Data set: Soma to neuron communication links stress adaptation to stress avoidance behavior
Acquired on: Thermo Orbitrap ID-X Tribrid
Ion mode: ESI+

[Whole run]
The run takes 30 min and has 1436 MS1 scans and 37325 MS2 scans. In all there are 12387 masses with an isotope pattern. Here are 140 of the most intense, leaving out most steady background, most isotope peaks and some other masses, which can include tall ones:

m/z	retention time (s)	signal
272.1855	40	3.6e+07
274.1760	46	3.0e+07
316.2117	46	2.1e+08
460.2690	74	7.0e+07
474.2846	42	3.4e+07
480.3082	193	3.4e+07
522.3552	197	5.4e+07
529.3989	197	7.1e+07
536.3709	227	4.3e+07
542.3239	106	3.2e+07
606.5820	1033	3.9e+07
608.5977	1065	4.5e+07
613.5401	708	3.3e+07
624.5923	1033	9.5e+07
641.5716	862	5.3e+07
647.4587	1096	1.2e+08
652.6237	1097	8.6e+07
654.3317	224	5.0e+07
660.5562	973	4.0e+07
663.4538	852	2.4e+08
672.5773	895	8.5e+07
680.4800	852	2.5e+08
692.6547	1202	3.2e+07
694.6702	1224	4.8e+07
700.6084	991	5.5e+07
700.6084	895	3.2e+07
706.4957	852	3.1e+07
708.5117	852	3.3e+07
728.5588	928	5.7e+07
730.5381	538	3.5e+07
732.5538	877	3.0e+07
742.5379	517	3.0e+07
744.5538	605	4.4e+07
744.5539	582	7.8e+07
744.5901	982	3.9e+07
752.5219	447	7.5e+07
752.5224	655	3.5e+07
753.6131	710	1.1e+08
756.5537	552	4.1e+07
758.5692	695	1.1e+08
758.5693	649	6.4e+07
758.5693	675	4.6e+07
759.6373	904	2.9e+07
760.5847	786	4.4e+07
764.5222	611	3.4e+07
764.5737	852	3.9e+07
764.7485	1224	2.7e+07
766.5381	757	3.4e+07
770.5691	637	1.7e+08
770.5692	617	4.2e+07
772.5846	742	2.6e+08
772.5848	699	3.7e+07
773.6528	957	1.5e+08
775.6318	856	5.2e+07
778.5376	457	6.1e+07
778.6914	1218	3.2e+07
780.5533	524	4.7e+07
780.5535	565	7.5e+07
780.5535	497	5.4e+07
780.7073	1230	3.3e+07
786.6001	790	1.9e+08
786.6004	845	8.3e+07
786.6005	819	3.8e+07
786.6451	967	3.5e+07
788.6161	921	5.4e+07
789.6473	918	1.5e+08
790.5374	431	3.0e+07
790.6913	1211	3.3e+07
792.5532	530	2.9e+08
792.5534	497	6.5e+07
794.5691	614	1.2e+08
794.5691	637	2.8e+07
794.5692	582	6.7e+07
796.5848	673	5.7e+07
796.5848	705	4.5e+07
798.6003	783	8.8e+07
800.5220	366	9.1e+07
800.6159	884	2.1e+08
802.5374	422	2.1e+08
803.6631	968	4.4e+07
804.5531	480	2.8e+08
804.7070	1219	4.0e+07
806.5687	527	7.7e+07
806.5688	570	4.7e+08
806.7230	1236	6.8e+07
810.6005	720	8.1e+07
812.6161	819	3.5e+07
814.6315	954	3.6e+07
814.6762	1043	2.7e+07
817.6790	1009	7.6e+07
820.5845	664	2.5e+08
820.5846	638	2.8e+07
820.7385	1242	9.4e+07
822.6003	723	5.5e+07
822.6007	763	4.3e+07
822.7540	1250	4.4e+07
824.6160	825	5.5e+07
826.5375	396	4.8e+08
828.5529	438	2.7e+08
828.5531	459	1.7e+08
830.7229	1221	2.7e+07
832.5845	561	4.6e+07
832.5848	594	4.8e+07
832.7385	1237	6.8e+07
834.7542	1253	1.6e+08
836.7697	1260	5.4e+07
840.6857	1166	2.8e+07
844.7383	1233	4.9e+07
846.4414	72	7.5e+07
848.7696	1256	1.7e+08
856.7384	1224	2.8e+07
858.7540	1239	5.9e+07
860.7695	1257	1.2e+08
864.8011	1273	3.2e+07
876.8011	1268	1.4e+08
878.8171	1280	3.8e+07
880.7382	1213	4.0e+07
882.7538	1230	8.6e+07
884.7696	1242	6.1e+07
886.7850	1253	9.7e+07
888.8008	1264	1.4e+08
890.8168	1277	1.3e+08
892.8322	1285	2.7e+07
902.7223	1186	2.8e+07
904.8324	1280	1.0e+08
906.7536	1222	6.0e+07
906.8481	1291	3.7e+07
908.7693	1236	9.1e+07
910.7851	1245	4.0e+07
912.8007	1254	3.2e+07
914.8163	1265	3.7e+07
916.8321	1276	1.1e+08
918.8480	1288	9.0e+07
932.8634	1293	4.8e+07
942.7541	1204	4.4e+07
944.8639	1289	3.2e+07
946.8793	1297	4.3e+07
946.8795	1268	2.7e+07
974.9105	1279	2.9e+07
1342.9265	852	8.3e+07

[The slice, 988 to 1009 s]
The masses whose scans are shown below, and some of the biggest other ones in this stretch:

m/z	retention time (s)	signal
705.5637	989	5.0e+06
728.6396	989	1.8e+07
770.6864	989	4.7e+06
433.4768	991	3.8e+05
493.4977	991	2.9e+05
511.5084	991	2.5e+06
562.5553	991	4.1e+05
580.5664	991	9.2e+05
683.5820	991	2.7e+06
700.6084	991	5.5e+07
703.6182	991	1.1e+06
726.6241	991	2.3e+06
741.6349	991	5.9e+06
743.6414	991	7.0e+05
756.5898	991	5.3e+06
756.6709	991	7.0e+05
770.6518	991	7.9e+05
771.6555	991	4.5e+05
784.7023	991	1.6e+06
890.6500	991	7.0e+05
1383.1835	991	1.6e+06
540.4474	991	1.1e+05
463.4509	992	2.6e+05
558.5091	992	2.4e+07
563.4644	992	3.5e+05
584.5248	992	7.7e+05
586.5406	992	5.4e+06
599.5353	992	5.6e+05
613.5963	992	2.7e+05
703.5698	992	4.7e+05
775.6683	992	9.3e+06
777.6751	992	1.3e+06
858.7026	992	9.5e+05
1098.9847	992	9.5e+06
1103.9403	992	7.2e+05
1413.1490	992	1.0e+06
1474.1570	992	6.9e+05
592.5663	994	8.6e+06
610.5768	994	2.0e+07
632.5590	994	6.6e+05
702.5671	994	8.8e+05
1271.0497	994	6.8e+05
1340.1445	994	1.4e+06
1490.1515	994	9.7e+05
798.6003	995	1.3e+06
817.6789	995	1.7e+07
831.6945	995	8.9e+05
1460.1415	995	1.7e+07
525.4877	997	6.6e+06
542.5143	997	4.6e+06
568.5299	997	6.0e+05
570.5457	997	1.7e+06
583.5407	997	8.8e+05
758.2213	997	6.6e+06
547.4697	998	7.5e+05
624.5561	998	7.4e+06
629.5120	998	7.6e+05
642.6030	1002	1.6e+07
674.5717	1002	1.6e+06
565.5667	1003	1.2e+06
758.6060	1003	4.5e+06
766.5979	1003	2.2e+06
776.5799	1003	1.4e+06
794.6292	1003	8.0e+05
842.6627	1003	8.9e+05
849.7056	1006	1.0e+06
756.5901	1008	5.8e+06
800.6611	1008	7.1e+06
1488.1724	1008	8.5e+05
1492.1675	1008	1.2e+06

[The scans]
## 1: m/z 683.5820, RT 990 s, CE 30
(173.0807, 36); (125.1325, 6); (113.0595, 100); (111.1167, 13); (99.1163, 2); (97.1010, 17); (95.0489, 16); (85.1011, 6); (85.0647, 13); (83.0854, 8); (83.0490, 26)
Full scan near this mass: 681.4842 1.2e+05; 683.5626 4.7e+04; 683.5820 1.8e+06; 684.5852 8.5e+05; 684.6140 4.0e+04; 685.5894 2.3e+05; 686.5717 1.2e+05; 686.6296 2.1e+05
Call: Ion C41H79O7+, likely [M+H]+ of C41H78O7; structure open. Another ion of the same compound would help confirm this.
Fragment ions: 83.0490 = C5H7O+; 83.0854 = C6H11+; 85.0647 = C5H9O+; 85.1011 = C6H13+; 95.0489 = C6H7O+; 97.1010 = C7H13+; 111.1167 = C8H15+; 113.0595 = C6H9O2+; 125.1325 = C9H17+; 173.0807 = C8H13O4+

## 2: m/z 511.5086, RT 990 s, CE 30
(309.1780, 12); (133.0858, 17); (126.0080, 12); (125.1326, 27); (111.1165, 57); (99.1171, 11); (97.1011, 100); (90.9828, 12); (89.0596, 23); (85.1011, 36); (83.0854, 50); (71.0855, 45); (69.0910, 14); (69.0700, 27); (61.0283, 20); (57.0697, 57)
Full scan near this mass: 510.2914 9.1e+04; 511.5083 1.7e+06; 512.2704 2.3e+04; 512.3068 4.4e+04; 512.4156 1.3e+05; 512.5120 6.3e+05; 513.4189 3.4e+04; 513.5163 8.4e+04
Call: Ion C33H67O3+, likely [M+H]+ of C33H66O3; structure open.
Fragment ions: 57.0697 = C4H9+; 61.0283 = C2H5O2+; 69.0700 = C5H9+; 71.0855 = C5H11+; 83.0854 = C6H11+; 85.1011 = C6H13+; 97.1011 = C7H13+; 99.1171 = C7H15+; 111.1165 = C8H15+; 125.1326 = C9H17+

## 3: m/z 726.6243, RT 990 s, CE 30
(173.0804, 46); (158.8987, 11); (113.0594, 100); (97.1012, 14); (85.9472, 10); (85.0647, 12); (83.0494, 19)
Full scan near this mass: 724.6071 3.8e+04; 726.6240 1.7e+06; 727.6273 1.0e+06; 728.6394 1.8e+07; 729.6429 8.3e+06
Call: Formula only (level 4): C43H83NO7, [M+H]+.
Fragment ions: 83.0494 = C5H7O+; 85.0647 = C5H9O+; 97.1012 = C7H13+; 113.0594 = C6H9O2+; 173.0804 = C8H13O4+

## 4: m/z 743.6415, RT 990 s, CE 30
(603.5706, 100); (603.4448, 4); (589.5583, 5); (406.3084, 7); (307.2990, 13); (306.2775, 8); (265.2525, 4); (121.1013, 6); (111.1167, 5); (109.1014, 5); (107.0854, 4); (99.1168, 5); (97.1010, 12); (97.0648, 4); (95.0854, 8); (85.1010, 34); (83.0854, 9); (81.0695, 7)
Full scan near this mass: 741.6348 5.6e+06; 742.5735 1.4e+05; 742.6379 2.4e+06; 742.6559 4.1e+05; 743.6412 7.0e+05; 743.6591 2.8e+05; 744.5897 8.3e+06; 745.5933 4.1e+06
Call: Fragments with one fitting formula: 121.1013 C9H13+, 111.1167 C8H15+, 109.1014 C8H13+, 99.1168 C7H15+, 97.1010 C7H13+, 95.0854 C7H11+, 85.1010 C6H13+, 83.0854 C6H11+, 81.0695 C6H9+. Formula candidates: C43H88N2O5P+, score 0.18. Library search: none.

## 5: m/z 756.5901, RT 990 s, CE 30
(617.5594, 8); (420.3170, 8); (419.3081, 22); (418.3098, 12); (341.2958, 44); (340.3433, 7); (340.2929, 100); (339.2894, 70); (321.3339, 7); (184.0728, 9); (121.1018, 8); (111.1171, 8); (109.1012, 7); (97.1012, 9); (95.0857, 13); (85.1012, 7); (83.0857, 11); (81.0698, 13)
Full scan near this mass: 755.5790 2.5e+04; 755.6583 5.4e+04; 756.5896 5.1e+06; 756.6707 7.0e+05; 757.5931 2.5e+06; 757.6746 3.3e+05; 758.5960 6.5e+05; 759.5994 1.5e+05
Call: Ion formula C43H83NO7P+; adduct and structure open. Class: Glycerophospholipids.
Fragment ions: 81.0698 = C6H9+; 83.0857 = C6H11+; 85.1012 = C6H13+; 95.0857 = C7H11+; 97.1012 = C7H13+; 109.1012 = C8H13+; 111.1171 = C8H15+; 121.1018 = C9H13+; 184.0728 = C5H15NO4P+; 339.2894 = C21H39O3+

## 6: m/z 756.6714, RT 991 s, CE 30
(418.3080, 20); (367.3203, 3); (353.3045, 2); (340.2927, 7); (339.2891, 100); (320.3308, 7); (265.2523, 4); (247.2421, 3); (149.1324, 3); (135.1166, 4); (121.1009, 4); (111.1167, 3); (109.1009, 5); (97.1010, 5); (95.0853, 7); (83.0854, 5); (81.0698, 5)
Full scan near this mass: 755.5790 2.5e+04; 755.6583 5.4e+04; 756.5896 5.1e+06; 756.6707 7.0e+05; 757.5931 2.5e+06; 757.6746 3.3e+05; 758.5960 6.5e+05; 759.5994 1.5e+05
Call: Formula candidates: C45H90NO7+, score 0.88. If C45H90NO7+: fragment formulas: 339.2891 C21H39O3+, 320.3308 C22H42N+, 135.1166 C10H15+, 109.1009 C8H13+, 97.1010 C7H13+, 95.0853 C7H11+, 83.0854 C6H11+, 81.0698 C6H9+. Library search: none. The spectrum may be mixed.

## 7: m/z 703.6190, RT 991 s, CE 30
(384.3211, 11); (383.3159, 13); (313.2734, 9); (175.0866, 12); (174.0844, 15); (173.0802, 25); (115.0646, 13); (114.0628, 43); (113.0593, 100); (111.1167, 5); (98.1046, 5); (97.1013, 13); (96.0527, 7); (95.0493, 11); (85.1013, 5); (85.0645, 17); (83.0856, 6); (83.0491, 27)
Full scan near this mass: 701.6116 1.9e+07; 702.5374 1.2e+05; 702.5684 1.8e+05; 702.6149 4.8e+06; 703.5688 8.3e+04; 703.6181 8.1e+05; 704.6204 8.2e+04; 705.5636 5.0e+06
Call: Fragments with one fitting formula: 113.0593 C6H9O2+, 111.1167 C8H15+, 97.1013 C7H13+, 95.0493 C6H7O+, 85.1013 C6H13+, 85.0645 C5H9O+, 83.0856 C6H11+, 83.0491 C5H7O+. No formula scored well. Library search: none.

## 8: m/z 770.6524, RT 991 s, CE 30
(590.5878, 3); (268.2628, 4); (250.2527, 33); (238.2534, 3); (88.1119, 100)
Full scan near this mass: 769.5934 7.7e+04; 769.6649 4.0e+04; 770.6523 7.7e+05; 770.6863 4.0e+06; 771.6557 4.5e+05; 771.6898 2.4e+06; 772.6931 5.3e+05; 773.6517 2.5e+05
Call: Probably HexCer 39:1;O2, C45H87NO8, as [M+H]+. The spectrum may be mixed.
Fragment ions: 88.1119 = C5H14N+; 250.2527 = C17H32N+

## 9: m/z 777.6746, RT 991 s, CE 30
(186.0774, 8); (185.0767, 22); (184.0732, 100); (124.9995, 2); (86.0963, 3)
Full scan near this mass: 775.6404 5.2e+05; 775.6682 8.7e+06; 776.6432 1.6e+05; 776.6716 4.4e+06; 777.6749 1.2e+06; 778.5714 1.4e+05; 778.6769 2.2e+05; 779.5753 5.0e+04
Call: Lipid SM 39:0;O2 (C44H91N2O6P, [M+H]+); chains and positions are not fixed. What was isolated is the M+2 isotope of that ion.

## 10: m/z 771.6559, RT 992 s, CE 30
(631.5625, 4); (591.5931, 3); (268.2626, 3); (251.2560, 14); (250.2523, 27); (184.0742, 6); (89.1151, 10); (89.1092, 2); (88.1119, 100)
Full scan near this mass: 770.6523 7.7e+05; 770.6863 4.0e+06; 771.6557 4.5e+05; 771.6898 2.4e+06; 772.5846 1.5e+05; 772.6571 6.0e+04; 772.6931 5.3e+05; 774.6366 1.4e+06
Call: Probably HexCer 39:1;O2, C45H87NO8, as [M+H]+. What was isolated is the M+1 isotope of that ion. The spectrum may be mixed.

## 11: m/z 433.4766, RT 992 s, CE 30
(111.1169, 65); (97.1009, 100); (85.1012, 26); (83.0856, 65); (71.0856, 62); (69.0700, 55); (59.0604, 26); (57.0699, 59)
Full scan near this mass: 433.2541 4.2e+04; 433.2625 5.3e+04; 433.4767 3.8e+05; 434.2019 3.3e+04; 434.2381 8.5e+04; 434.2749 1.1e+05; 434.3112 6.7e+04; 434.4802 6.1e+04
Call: Tentative composition C31H61+. A better scan would help confirm this.
Fragment ions: 57.0699 = C4H9+; 69.0700 = C5H9+; 71.0856 = C5H11+; 83.0856 = C6H11+; 85.1012 = C6H13+; 97.1009 = C7H13+; 111.1169 = C8H15+

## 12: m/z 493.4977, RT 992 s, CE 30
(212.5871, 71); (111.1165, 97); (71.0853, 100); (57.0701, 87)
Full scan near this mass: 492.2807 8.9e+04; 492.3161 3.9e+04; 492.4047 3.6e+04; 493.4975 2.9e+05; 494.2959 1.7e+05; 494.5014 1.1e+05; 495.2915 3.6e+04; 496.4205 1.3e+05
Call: Tentative composition C33H65O2+.
Candidates for C33H64O2 [M+H]+, with the chance of each: Tritriacontane-16,18-dione, CCCCCCCCCCCCCCCC(=O)CC(=O)CCCCCCCCCCCCCCC, p=9%; 12-oxotritriacontanal, CCCCCCCCCCCCCCCCCCCCCC(=O)CCCCCCCCCCC=O, p=3%; something else, p=88%
Fragment ions: 57.0701 = C4H9+; 71.0853 = C5H11+; 111.1165 = C8H15+

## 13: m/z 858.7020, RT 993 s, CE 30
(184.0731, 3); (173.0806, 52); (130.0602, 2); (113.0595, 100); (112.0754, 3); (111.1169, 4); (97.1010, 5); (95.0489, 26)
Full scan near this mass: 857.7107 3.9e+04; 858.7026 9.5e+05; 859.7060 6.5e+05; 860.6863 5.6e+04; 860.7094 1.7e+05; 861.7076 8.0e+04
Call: Fragments with one fitting formula: 173.0806 C8H13O4+, 113.0595 C6H9O2+, 95.0489 C6H7O+. No formula scored well. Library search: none.

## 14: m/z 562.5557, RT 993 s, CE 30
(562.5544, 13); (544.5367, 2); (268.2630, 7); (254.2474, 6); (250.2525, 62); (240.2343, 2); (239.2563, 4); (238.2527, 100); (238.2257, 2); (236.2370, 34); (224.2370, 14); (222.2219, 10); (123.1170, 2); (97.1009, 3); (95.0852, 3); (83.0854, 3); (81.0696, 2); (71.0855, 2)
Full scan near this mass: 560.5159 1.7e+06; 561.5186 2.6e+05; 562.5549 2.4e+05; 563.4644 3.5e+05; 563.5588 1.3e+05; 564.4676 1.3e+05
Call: Ion C37H72NO2+, likely [M+H-H2O]+ of C37H73NO3; structure open. Class: Sphingolipids.
Fragment ions: 222.2219 = C15H28N+; 224.2370 = C15H30N+; 236.2370 = C16H30N+; 238.2527 = C16H32N+; 250.2525 = C17H32N+; 254.2474 = C16H32NO+; 268.2630 = C17H34NO+; 562.5544 = C37H72NO2+ precursor

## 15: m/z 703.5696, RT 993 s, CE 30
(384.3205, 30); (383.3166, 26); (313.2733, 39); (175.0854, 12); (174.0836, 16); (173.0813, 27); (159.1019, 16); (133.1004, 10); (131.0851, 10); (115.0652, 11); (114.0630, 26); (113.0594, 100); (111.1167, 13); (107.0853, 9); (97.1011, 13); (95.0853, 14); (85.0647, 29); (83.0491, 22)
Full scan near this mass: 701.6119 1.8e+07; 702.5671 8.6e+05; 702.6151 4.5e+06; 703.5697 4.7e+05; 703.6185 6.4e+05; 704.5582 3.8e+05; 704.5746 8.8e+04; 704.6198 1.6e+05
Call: Fragments with one fitting formula: 173.0813 C9H9N4+, 131.0851 C10H11+, 113.0594 C6H9O2+, 111.1167 C8H15+, 107.0853 C8H11+, 97.1011 C7H13+, 95.0853 C7H11+, 85.0647 C5H9O+, 83.0491 C5H7O+. No formula scored well. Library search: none. The spectrum may be mixed.

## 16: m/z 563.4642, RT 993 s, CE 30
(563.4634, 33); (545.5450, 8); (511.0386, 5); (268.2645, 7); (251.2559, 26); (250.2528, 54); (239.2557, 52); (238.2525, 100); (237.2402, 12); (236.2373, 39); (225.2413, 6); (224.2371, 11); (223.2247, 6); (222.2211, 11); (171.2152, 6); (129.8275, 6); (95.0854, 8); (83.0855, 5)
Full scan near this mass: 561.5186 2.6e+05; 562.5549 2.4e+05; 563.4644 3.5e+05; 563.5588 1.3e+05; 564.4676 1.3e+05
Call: Ion formula C33H64NaO5+; adduct and structure open. Another ion of the same compound would help confirm this. Much of the strong signal is not assigned to this ion.

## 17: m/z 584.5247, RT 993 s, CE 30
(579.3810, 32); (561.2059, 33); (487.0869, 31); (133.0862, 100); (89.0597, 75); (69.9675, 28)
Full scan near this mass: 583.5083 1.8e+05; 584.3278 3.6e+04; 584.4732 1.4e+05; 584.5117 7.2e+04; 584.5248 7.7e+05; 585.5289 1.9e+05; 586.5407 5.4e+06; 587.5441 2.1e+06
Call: Tentative composition C35H70NO5+. A better scan would help confirm this.

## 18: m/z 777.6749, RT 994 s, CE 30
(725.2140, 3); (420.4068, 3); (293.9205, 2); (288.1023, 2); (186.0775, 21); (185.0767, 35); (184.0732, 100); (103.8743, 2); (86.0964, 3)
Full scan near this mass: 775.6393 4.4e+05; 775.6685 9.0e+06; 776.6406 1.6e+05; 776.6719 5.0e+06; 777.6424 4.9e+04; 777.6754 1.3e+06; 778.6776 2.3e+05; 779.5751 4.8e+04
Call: Lipid SM 39:0;O2 (C44H91N2O6P, [M+H]+); chains and positions are not fixed. What was isolated is the M+2 isotope of that ion.

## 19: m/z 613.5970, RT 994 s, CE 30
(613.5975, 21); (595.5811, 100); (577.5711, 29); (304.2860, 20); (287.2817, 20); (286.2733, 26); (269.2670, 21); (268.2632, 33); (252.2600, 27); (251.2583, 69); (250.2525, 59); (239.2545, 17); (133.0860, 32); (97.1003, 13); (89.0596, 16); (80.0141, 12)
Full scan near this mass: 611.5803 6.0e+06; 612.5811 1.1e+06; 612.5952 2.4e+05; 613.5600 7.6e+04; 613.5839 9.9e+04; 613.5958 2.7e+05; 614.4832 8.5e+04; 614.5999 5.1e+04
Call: Fragments with one fitting formula: 133.0860 C6H13O3+, 89.0596 C4H9O2+. No formula scored well. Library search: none.

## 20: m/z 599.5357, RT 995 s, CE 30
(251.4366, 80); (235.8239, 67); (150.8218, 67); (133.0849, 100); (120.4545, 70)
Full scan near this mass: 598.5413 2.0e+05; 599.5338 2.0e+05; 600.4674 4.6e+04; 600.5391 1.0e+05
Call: Tentative composition C35H71N2O5+. Another ion of the same compound would help confirm this. Much of the strong signal is not assigned to this ion.

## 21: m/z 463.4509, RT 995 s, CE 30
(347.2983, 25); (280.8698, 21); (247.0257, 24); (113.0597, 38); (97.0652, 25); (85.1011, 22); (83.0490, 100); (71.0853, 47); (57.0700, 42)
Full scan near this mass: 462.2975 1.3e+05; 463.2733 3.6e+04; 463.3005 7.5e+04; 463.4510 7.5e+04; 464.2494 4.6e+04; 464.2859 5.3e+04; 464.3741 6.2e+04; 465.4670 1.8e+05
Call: Formula candidates: C31H59O2+, score 0.64. If C31H59O2+: assigned product ions: 113.0597 C6H9O2+, 97.0652 C6H9O+, 85.1011 C6H13+, 83.0490 C5H7O+, 71.0853 C5H11+, 57.0700 C4H9+. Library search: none. The spectrum may be mixed.

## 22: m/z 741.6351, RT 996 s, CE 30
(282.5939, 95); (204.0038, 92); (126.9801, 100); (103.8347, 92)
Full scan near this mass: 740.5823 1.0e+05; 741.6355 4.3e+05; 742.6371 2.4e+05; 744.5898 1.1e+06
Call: Ion formula C43H85N2O7+; adduct and structure open. Another ion of the same compound would help confirm this. Much of the strong signal is not assigned to this ion.

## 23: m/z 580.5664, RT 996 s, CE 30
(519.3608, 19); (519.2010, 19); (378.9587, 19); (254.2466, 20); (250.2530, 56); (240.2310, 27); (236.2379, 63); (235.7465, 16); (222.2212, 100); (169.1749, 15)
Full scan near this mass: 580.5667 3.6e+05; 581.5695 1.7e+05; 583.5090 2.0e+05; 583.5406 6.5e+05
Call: Comes out with scan 14, and the two masses fit one molecule, C37H73NO3, as [M+H-H2O]+ there and [M+H]+ here. A weak lead: Cer 37:1;O2, C37H73NO3, [M+H]+.
Fragment ions: 222.2212 = C15H28N+; 240.2310 = C15H30NO+; 250.2530 = C17H32N+; 254.2466 = C16H32NO+

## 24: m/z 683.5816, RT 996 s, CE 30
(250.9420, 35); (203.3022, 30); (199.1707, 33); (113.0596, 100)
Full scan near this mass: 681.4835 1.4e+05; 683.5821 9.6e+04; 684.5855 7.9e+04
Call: Ion C41H79O7+, likely [M+H]+ of C41H78O7; structure open. Another ion of the same compound would help confirm this.
Fragment ions: 113.0596 = C6H9O2+

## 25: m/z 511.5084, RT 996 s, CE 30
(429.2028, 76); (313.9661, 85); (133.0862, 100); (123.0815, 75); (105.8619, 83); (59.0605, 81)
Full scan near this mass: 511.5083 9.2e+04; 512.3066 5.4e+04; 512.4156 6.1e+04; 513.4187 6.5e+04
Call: Tentative composition C33H67O3+. A better scan would help confirm this. Much of the strong signal is not assigned to this ion.

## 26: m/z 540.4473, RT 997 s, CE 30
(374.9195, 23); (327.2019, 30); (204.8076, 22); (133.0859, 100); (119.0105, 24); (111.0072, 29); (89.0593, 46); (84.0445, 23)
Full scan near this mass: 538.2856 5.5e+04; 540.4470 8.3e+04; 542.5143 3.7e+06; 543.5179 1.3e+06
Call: Tentative composition C28H62NO8+.
Fragment ions: 111.0072 = C5H3O3+

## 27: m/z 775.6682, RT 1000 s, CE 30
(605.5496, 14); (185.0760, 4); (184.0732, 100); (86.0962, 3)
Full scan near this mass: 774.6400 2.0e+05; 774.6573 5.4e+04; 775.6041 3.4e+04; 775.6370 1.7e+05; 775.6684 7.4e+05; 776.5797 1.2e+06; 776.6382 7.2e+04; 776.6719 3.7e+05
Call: Fragments are those of a sphingomyelin. Mass fits SM 39:0;O2, C44H91N2O6P, as [M+H]+.
Fragment ions: 184.0732 = C5H15NO4P+

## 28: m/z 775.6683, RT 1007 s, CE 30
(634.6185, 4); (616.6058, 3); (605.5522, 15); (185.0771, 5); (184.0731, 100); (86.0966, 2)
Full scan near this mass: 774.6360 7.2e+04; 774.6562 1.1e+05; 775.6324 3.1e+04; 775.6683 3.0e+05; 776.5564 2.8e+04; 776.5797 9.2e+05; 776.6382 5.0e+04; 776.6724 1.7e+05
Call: Lipid: SM 39:0;O2 (C44H91N2O6P, [M+H]+).
Fragment ions: 184.0731 = C5H15NO4P+

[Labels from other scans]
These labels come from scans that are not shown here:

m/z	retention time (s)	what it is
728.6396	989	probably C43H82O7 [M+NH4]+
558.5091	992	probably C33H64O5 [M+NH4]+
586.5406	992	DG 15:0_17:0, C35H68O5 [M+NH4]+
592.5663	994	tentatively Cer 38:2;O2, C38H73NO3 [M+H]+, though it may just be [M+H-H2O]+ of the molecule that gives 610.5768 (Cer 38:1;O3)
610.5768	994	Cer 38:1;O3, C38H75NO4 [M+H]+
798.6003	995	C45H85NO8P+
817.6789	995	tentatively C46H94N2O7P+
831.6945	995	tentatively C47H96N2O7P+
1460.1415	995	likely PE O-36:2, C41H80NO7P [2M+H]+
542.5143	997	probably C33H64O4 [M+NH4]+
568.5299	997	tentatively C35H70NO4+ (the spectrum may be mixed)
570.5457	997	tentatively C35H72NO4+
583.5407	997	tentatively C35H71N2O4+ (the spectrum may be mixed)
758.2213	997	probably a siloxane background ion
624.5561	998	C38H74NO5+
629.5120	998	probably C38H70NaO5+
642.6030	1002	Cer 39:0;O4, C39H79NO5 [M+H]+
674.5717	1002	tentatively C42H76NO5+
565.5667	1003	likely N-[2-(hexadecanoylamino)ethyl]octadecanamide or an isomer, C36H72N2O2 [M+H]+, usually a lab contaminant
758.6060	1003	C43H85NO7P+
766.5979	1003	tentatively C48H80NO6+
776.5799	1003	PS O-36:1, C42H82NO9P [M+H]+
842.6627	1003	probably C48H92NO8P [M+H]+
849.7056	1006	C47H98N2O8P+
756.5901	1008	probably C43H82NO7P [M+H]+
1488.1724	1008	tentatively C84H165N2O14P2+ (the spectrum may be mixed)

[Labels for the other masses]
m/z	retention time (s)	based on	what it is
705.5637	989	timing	probably [M+Na]+ of the molecule that gives 683.5820 (C41H78O7)
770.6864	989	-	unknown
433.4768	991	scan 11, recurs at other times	tentatively C31H61+ (perhaps background, or a peak's tail)
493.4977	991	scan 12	tentatively C33H65O2+
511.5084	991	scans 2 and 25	probably C33H66O3 [M+H]+
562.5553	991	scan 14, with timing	probably [M+H-H2O]+ of the molecule that gives 580.5664 (tentatively Cer 37:1;O2)
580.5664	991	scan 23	tentatively Cer 37:1;O2, C37H73NO3 [M+H]+
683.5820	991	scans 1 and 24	probably C41H78O7 [M+H]+
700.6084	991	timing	probably [M+NH4]+ of the molecule that gives 683.5820 (C41H78O7)
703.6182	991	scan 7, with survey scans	probably an isotope peak of 700.6084
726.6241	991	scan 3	probably C43H83NO7 [M+H]+
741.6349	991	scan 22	probably C43H85N2O7+ (the spectrum may be mixed)
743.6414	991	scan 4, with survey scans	probably an isotope peak of 741.6349
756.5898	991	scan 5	C43H83NO7P+
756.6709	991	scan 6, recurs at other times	unknown (perhaps background, or a peak's tail)
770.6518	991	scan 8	likely HexCer 39:1;O2, C45H87NO8 [M+H]+ (the spectrum may be mixed)
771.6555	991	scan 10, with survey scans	probably an isotope peak of 770.6518
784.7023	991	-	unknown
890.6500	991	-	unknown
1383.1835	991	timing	probably [2M+NH4]+ of the molecule that gives 683.5820 (C41H78O7)
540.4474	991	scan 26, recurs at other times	tentatively C28H62NO8+ (perhaps background, or a peak's tail)
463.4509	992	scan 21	unknown
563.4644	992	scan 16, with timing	probably [M+Na]+ of the molecule that gives 558.5091 (C33H64O5)
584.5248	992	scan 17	tentatively C35H70NO5+
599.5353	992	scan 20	tentatively C35H71N2O5+ (the spectrum may be mixed)
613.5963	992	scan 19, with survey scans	probably an isotope peak of 610.5768
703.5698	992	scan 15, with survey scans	probably an isotope peak of 702.5671
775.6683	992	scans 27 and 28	SM 39:0;O2, C44H91N2O6P [M+H]+
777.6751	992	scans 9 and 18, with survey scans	probably an isotope peak of 775.6683
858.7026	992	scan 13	unknown
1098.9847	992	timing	probably [2M+NH4]+ of the molecule that gives 558.5091 (C33H64O5)
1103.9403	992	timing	probably [2M+Na]+ of the molecule that gives 558.5091 (C33H64O5)
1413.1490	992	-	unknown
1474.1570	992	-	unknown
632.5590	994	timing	probably [M+Na]+ of the molecule that gives 610.5768 (Cer 38:1;O3)
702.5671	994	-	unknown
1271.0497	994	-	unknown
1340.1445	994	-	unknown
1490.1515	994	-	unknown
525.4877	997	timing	probably [M+H]+ of the molecule that gives 542.5143 (C33H64O4)
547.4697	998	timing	probably [M+Na]+ of the molecule that gives 542.5143 (C33H64O4)
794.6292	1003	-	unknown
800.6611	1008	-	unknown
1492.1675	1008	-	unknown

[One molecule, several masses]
- At 991 s, 2 masses probably come from one molecule, tentatively Cer 37:1;O2 (C37H73NO3): 580.5664 [M+H]+ and 562.5553 [M+H-H2O]+.
- At 991 s, 4 masses probably come from one molecule, C41H78O7: 683.5820 [M+H]+, 705.5637 [M+Na]+, 700.6084 [M+NH4]+ and 1383.1835 [2M+NH4]+.
- At 992 s, 4 masses probably come from one molecule, C33H64O5: 558.5091 [M+NH4]+, 563.4644 [M+Na]+, 1103.9403 [2M+Na]+ and 1098.9847 [2M+NH4]+.
- At 994 s, 2 masses probably come from one molecule, Cer 38:1;O3 (C38H75NO4): 610.5768 [M+H]+ and 632.5590 [M+Na]+.
- At 997 s, 3 masses probably come from one molecule, C33H64O4: 542.5143 [M+NH4]+, 525.4877 [M+H]+ and 547.4697 [M+Na]+.